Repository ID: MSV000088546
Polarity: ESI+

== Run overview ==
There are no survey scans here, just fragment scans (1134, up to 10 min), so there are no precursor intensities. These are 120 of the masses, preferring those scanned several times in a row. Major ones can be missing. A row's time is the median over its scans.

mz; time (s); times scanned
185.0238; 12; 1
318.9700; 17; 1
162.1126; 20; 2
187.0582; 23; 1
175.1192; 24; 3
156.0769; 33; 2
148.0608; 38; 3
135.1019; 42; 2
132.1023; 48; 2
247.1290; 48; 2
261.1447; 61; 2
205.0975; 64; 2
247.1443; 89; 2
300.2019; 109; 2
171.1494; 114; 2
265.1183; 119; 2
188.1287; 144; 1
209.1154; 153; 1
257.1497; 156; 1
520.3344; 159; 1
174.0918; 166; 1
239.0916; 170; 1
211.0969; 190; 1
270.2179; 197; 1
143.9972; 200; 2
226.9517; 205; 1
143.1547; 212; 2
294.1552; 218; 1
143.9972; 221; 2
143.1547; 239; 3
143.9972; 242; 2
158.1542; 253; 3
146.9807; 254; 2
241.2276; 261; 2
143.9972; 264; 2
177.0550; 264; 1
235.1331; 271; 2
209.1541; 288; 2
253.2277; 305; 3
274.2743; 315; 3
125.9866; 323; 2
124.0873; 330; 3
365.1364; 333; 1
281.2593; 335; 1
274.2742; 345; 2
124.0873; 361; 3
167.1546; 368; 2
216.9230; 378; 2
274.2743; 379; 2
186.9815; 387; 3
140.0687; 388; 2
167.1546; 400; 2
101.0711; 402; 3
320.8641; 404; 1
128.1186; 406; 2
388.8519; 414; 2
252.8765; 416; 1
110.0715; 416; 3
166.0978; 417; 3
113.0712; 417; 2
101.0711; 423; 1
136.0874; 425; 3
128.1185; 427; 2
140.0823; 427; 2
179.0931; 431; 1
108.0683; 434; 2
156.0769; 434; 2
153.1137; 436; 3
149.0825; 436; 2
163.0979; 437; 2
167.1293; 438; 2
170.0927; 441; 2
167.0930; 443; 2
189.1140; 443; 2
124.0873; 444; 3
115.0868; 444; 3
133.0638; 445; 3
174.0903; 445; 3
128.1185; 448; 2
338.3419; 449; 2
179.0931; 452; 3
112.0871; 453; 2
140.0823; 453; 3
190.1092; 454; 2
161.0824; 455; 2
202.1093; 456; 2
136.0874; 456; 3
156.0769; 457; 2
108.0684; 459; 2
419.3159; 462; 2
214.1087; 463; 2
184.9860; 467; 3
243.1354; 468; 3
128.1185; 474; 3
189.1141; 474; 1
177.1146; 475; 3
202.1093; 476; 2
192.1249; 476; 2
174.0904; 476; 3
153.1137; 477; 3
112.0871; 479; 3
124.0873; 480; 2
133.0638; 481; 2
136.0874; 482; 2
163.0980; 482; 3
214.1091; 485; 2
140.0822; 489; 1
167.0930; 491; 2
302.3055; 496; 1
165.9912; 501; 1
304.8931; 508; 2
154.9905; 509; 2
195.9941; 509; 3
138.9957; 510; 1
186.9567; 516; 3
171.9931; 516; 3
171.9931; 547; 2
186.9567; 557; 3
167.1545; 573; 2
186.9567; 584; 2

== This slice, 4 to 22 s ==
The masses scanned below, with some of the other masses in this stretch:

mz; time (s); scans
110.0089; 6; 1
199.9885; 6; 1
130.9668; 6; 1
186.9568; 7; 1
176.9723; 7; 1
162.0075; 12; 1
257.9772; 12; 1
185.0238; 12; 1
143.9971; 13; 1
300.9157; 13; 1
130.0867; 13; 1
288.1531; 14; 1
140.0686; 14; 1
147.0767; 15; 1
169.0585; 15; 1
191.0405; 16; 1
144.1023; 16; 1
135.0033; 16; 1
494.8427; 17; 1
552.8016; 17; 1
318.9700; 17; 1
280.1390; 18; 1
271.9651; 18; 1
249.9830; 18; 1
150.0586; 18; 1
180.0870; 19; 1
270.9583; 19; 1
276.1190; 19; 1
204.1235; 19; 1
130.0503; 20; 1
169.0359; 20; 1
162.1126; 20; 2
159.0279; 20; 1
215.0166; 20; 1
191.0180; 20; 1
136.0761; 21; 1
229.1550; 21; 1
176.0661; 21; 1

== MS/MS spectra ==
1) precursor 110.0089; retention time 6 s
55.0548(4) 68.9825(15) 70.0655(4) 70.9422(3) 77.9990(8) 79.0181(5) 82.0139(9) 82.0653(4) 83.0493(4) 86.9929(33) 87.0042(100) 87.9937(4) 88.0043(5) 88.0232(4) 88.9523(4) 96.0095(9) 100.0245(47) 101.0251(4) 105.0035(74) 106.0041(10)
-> Probably not a sample metabolite as such: magnesium adduct ion, MgC3H4NO2+.

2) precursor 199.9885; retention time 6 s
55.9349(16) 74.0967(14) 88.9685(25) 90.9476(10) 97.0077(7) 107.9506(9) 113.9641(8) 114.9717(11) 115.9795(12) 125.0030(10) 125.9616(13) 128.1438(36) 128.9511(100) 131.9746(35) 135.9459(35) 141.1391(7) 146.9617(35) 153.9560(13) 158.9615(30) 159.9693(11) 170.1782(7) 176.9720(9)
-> Reads as inorganic or metal-containing ion.

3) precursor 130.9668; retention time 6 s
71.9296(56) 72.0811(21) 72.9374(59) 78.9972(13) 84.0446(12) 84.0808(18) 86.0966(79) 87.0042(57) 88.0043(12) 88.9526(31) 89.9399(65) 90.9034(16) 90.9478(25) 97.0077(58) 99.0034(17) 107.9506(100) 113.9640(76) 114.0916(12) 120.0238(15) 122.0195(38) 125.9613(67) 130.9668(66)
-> Probably not a sample metabolite as such: iron adduct ion, FeC2H5NO2+.

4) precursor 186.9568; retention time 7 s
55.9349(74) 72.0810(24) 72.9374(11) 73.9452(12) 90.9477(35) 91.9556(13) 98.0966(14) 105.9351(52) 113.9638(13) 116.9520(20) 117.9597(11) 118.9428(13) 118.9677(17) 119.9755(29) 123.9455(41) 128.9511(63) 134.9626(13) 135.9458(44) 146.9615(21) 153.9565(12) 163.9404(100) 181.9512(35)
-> Reads as inorganic or metal-containing ion.

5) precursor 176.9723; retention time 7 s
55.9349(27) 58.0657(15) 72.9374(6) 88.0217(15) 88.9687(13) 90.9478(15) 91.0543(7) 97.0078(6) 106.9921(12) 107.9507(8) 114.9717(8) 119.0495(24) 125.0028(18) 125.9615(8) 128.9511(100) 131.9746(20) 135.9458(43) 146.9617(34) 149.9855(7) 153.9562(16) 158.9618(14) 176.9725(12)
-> Reads as inorganic or metal-containing ion.

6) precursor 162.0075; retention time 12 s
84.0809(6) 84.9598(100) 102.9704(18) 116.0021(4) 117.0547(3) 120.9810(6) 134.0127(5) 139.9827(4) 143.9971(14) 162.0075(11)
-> Reads as inorganic or metal-containing ion.

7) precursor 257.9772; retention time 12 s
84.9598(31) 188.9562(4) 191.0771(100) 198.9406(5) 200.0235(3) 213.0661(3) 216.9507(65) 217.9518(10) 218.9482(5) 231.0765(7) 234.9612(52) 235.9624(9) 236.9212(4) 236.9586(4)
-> Reads as inorganic or metal-containing ion.

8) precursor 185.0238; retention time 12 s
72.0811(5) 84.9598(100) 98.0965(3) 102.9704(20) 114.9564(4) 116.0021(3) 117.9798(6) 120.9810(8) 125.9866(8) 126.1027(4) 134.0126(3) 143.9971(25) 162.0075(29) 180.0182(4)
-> Probably not a sample metabolite as such: calcium adduct ion, CaC5H9N2O3+.

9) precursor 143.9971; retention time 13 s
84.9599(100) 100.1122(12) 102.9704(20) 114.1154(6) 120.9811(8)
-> Probably not a sample metabolite as such: calcium adduct ion, CaC4H5N2Na+.

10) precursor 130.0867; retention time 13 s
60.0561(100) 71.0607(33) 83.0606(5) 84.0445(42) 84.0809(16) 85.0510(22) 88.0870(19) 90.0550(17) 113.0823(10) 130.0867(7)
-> Likely formula C6H11NO2 ([M+H]+, ion C6H12NO2+). Class: Carboxylic acids and derivatives. This scan alone may not settle the call.
Candidates for C6H11NO2 [M+H]+, with the chance of each: Pipecolic acid, O=C(O)C1CCCCN1 0.12; cycloleucine, NC1(C(=O)O)CCCC1 0.06; none of these 0.82
Annotated peaks: m/z 84.0445 C4H6NO+ (loss of C2H6O); m/z 84.0809 C5H10N+ (loss of CH2O2); m/z 90.0550 C3H8NO2+ (loss of C3H4); m/z 130.0867 C6H12NO2+ precursor

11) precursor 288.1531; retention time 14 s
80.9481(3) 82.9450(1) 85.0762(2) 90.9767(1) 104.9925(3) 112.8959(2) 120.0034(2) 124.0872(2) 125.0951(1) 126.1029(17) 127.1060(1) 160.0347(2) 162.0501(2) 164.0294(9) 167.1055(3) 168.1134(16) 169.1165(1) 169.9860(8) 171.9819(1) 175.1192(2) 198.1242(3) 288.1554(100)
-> By mass alone: 126.1029 C6H12N3+, 124.0872 C6H10N3+, 85.0762 C4H9N2+.

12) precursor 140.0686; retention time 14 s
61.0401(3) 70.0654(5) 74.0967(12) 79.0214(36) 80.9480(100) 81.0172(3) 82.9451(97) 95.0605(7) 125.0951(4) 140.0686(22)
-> Reads as inorganic or metal-containing ion. This scan alone may not settle the call.

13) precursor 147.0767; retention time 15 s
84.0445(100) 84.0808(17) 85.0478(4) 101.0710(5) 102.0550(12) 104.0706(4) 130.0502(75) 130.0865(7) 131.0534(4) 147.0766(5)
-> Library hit: Glutamine; C5H10N2O3; [M+H]+; NC(=O)CCC(N)C(=O)O. Isomers are not excluded. Class: Organic acids and derivatives > Carboxylic acids and derivatives.
Annotated peaks: m/z 84.0445 C4H6NO+ (loss of CH5NO2); m/z 101.0710 C4H9N2O+ (loss of CH2O2); m/z 102.0550 C4H8NO2+ (loss of CH3NO); m/z 130.0502 C5H8NO3+ (loss of NH3); m/z 147.0766 C5H11N2O3+ precursor

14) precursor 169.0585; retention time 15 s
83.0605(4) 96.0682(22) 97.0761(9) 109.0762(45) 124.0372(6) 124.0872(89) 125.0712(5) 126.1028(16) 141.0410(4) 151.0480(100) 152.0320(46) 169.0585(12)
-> Comes out with scan 13, and together they fit one molecule, C5H10N2O3, as [M+H]+ there and [M+Na]+ here. Best structure, with high confidence: Glutamine, NC(=O)CCC(N)C(=O)O (C5H10N2O3, [M+Na]+). Class: Carboxylic acids and derivatives.
Candidates for C5H10N2O3 [M+Na]+, with the chance of each: Glutamine, NC(=O)CCC(N)C(=O)O 0.94; none of these 0.06
Annotated peaks: m/z 83.0605 C4H7N2+ (loss of CH3NaO3); m/z 124.0372 C4H7NNaO2+ (loss of CH3NO); m/z 151.0480 C5H8N2NaO2+ (loss of H2O); m/z 152.0320 C5H7NNaO3+ (loss of NH3); m/z 169.0585 C5H10N2NaO3+ precursor

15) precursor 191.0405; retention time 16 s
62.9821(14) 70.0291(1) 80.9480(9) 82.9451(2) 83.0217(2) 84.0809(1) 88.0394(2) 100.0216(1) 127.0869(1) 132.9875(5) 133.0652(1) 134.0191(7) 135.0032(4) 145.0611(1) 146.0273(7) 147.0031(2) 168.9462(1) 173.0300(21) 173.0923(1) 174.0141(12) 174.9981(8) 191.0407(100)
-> Elutes with scan 13, and together they fit one molecule, C5H10N2O3, as [M+H]+ there and [M+2Na-H]+ here. Without that clue: Neutral losses: NH3 to 174.0141, H2O to 173.0300.

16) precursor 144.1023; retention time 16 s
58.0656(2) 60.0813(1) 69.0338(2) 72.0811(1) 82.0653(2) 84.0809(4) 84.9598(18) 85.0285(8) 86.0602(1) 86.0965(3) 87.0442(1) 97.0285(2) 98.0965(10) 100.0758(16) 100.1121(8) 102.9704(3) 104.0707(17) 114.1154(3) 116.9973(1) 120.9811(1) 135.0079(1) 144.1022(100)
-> The ion is C7H14NO2+. Class: Carboxylic acids and derivatives.
Annotated peaks: m/z 58.0656 C3H8N+ (loss of C4H6O2); m/z 60.0813 C3H10N+ (loss of C4H4O2); m/z 69.0338 C4H5O+ (loss of C3H9NO); m/z 72.0811 C4H10N+ (loss of C3H4O2); m/z 82.0653 C5H8N+ (loss of C2H6O2); m/z 84.0809 C5H10N+ (loss of C2H4O2); m/z 85.0285 C4H5O2+ (loss of C3H9N); m/z 86.0602 C4H8NO+ (loss of C3H6O); m/z 86.0965 C5H12N+ (loss of C2H2O2); m/z 87.0442 C4H7O2+ (loss of C3H7N); m/z 98.0965 C6H12N+ (loss of CH2O2); m/z 100.0758 C5H10NO+ (loss of C2H4O); m/z 100.1121 C6H14N+ (loss of CO2); m/z 104.0707 C4H10NO2+ (loss of C3H4); m/z 144.1022 C7H14NO2+ precursor

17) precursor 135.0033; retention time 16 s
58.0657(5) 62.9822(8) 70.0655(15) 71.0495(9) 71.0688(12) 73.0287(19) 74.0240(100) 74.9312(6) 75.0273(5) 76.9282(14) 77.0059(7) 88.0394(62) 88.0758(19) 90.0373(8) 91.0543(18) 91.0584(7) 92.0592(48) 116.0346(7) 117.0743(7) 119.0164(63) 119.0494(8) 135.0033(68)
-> Not annotated.

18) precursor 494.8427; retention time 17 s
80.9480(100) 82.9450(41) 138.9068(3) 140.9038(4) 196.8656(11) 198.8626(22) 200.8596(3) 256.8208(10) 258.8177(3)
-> Reads as inorganic or metal-containing ion.

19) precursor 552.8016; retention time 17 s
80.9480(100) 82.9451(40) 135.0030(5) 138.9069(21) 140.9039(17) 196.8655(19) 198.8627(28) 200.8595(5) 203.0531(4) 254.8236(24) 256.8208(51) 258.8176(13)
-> Reads as inorganic or metal-containing ion.

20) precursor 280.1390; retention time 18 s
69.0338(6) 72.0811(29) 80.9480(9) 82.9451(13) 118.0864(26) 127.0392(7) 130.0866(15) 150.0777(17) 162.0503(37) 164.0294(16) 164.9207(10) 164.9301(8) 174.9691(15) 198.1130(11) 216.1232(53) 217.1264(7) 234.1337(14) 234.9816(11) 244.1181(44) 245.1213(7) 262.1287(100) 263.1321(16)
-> Likely formula C11H21NO7 ([M+H]+, ion C11H22NO7+). Class: Carboxylic acids and derivatives.
Candidates for C11H21NO7 [M+H]+, with the chance of each: CC(C)C(NCC(=O)C(O)C(O)C(O)CO)C(=O)O 0.21; N-(1-Deoxy-1-fructosyl)valine, CC(C)C(NCC1(O)OC(CO)C(O)C1O)C(=O)O 0.20; N-(1-deoxy-fructopyranos-1-yl)-valine betaine, CC(C)C(NCC1(O)OCC(O)C(O)C1O)C(=O)O 0.16; none of these 0.43
Annotated peaks: m/z 69.0338 C4H5O+; m/z 72.0811 C4H10N+; m/z 118.0864 C5H12NO2+; m/z 127.0392 C6H7O3+; m/z 130.0866 C6H12NO2+; m/z 198.1130 C10H16NO3+; m/z 216.1232 C10H18NO4+ (loss of CH2O2 + H2O); m/z 234.1337 C10H20NO5+ (loss of CH2O2); m/z 244.1181 C11H18NO5+ (loss of 2 H2O); m/z 262.1287 C11H20NO6+ (loss of H2O)

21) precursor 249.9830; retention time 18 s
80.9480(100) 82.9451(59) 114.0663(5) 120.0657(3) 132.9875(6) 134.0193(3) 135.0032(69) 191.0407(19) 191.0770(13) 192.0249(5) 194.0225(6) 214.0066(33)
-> Neutral losses: HCl to 214.0066.

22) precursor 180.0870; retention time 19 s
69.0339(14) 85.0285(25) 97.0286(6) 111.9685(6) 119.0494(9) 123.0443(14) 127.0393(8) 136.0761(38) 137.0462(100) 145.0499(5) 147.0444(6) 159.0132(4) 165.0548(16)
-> Best ion formula, uncertain: C6H14NO5+. This scan alone may not settle the call. Much of the strong signal is not assigned to this ion.

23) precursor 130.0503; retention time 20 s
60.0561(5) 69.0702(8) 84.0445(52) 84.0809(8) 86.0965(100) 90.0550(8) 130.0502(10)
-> Elutes with scan 13, and together they fit one molecule, C5H10N2O3, as [M+H]+ there and [M+H-NH3]+ here. So this ion is probably C5H8NO3+.

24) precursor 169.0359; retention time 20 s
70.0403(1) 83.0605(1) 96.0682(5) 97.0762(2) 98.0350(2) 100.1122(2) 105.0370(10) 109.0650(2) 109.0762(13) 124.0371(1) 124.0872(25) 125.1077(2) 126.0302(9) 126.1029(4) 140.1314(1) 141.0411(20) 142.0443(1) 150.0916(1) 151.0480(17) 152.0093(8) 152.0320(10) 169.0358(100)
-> The ion is C5H5N4O3+.

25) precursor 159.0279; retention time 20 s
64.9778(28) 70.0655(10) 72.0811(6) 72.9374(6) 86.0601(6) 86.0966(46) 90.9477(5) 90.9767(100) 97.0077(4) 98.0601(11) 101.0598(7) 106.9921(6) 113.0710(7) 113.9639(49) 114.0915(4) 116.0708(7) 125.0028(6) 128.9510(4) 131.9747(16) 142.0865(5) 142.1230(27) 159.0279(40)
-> The ion is C5H4N4NaO+. Another ion of the same compound would help confirm this. Much of the strong signal is not assigned to this ion.

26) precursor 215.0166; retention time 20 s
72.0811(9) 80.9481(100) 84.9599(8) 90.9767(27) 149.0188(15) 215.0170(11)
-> Reads as inorganic or metal-containing ion.

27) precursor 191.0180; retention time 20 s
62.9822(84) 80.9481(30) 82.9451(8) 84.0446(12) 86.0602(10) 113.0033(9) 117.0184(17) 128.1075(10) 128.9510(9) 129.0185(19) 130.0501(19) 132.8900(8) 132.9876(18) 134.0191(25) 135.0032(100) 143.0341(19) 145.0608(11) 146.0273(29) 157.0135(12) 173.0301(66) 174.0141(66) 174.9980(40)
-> The ion is C5H4N4NaO3+. Another ion of the same compound would help confirm this.

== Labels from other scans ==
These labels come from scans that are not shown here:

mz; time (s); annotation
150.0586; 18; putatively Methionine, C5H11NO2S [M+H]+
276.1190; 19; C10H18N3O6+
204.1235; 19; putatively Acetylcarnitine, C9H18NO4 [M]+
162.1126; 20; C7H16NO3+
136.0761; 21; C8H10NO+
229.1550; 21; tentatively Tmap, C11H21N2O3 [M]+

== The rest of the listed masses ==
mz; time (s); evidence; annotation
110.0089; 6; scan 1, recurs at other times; probably a magnesium adduct ion (perhaps background, or a peak's tail)
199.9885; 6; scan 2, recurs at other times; probably an inorganic or metal-containing ion (perhaps background, or a peak's tail)
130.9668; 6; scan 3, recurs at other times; probably an iron adduct ion (perhaps background, or a peak's tail)
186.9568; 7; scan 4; probably an inorganic or metal-containing ion
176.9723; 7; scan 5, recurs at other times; probably an inorganic or metal-containing ion (perhaps background, or a peak's tail)
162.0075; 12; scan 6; probably an inorganic or metal-containing ion
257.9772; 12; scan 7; probably an inorganic or metal-containing ion
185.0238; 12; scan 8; probably a calcium adduct ion
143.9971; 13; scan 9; probably a calcium adduct ion
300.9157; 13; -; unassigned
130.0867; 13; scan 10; probably C6H11NO2 [M+H]+
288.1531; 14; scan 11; unassigned
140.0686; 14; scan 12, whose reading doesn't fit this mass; unassigned
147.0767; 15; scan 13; putatively Glutamine, C5H10N2O3 [M+H]+
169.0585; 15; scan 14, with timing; probably [M+Na]+ of the molecule that gives 147.0767 (putatively Glutamine)
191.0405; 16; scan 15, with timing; probably [M+2Na-H]+ of the molecule that gives 147.0767 (putatively Glutamine)
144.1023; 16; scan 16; C7H14NO2+
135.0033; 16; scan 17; unassigned
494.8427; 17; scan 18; probably an inorganic or metal-containing ion
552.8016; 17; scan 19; probably an inorganic or metal-containing ion
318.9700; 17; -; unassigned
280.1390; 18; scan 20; probably C11H21NO7 [M+H]+
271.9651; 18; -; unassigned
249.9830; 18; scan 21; unassigned
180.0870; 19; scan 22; tentatively C6H14NO5+ (the spectrum may be mixed)
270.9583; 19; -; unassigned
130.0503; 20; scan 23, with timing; probably [M+H-NH3]+ of the molecule that gives 147.0767 (putatively Glutamine)
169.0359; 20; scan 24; probably C5H5N4O3+
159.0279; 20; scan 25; probably C5H4N4NaO+ (the spectrum may be mixed)
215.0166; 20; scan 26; probably an inorganic or metal-containing ion
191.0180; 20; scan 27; probably C5H4N4NaO3+
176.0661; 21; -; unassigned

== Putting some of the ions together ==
- At 15 s, 4 masses probably come from one molecule, putatively Glutamine (C5H10N2O3): 147.0767 [M+H]+, 169.0585 [M+Na]+, 191.0405 [M+2Na-H]+ and 130.0503 [M+H-NH3]+.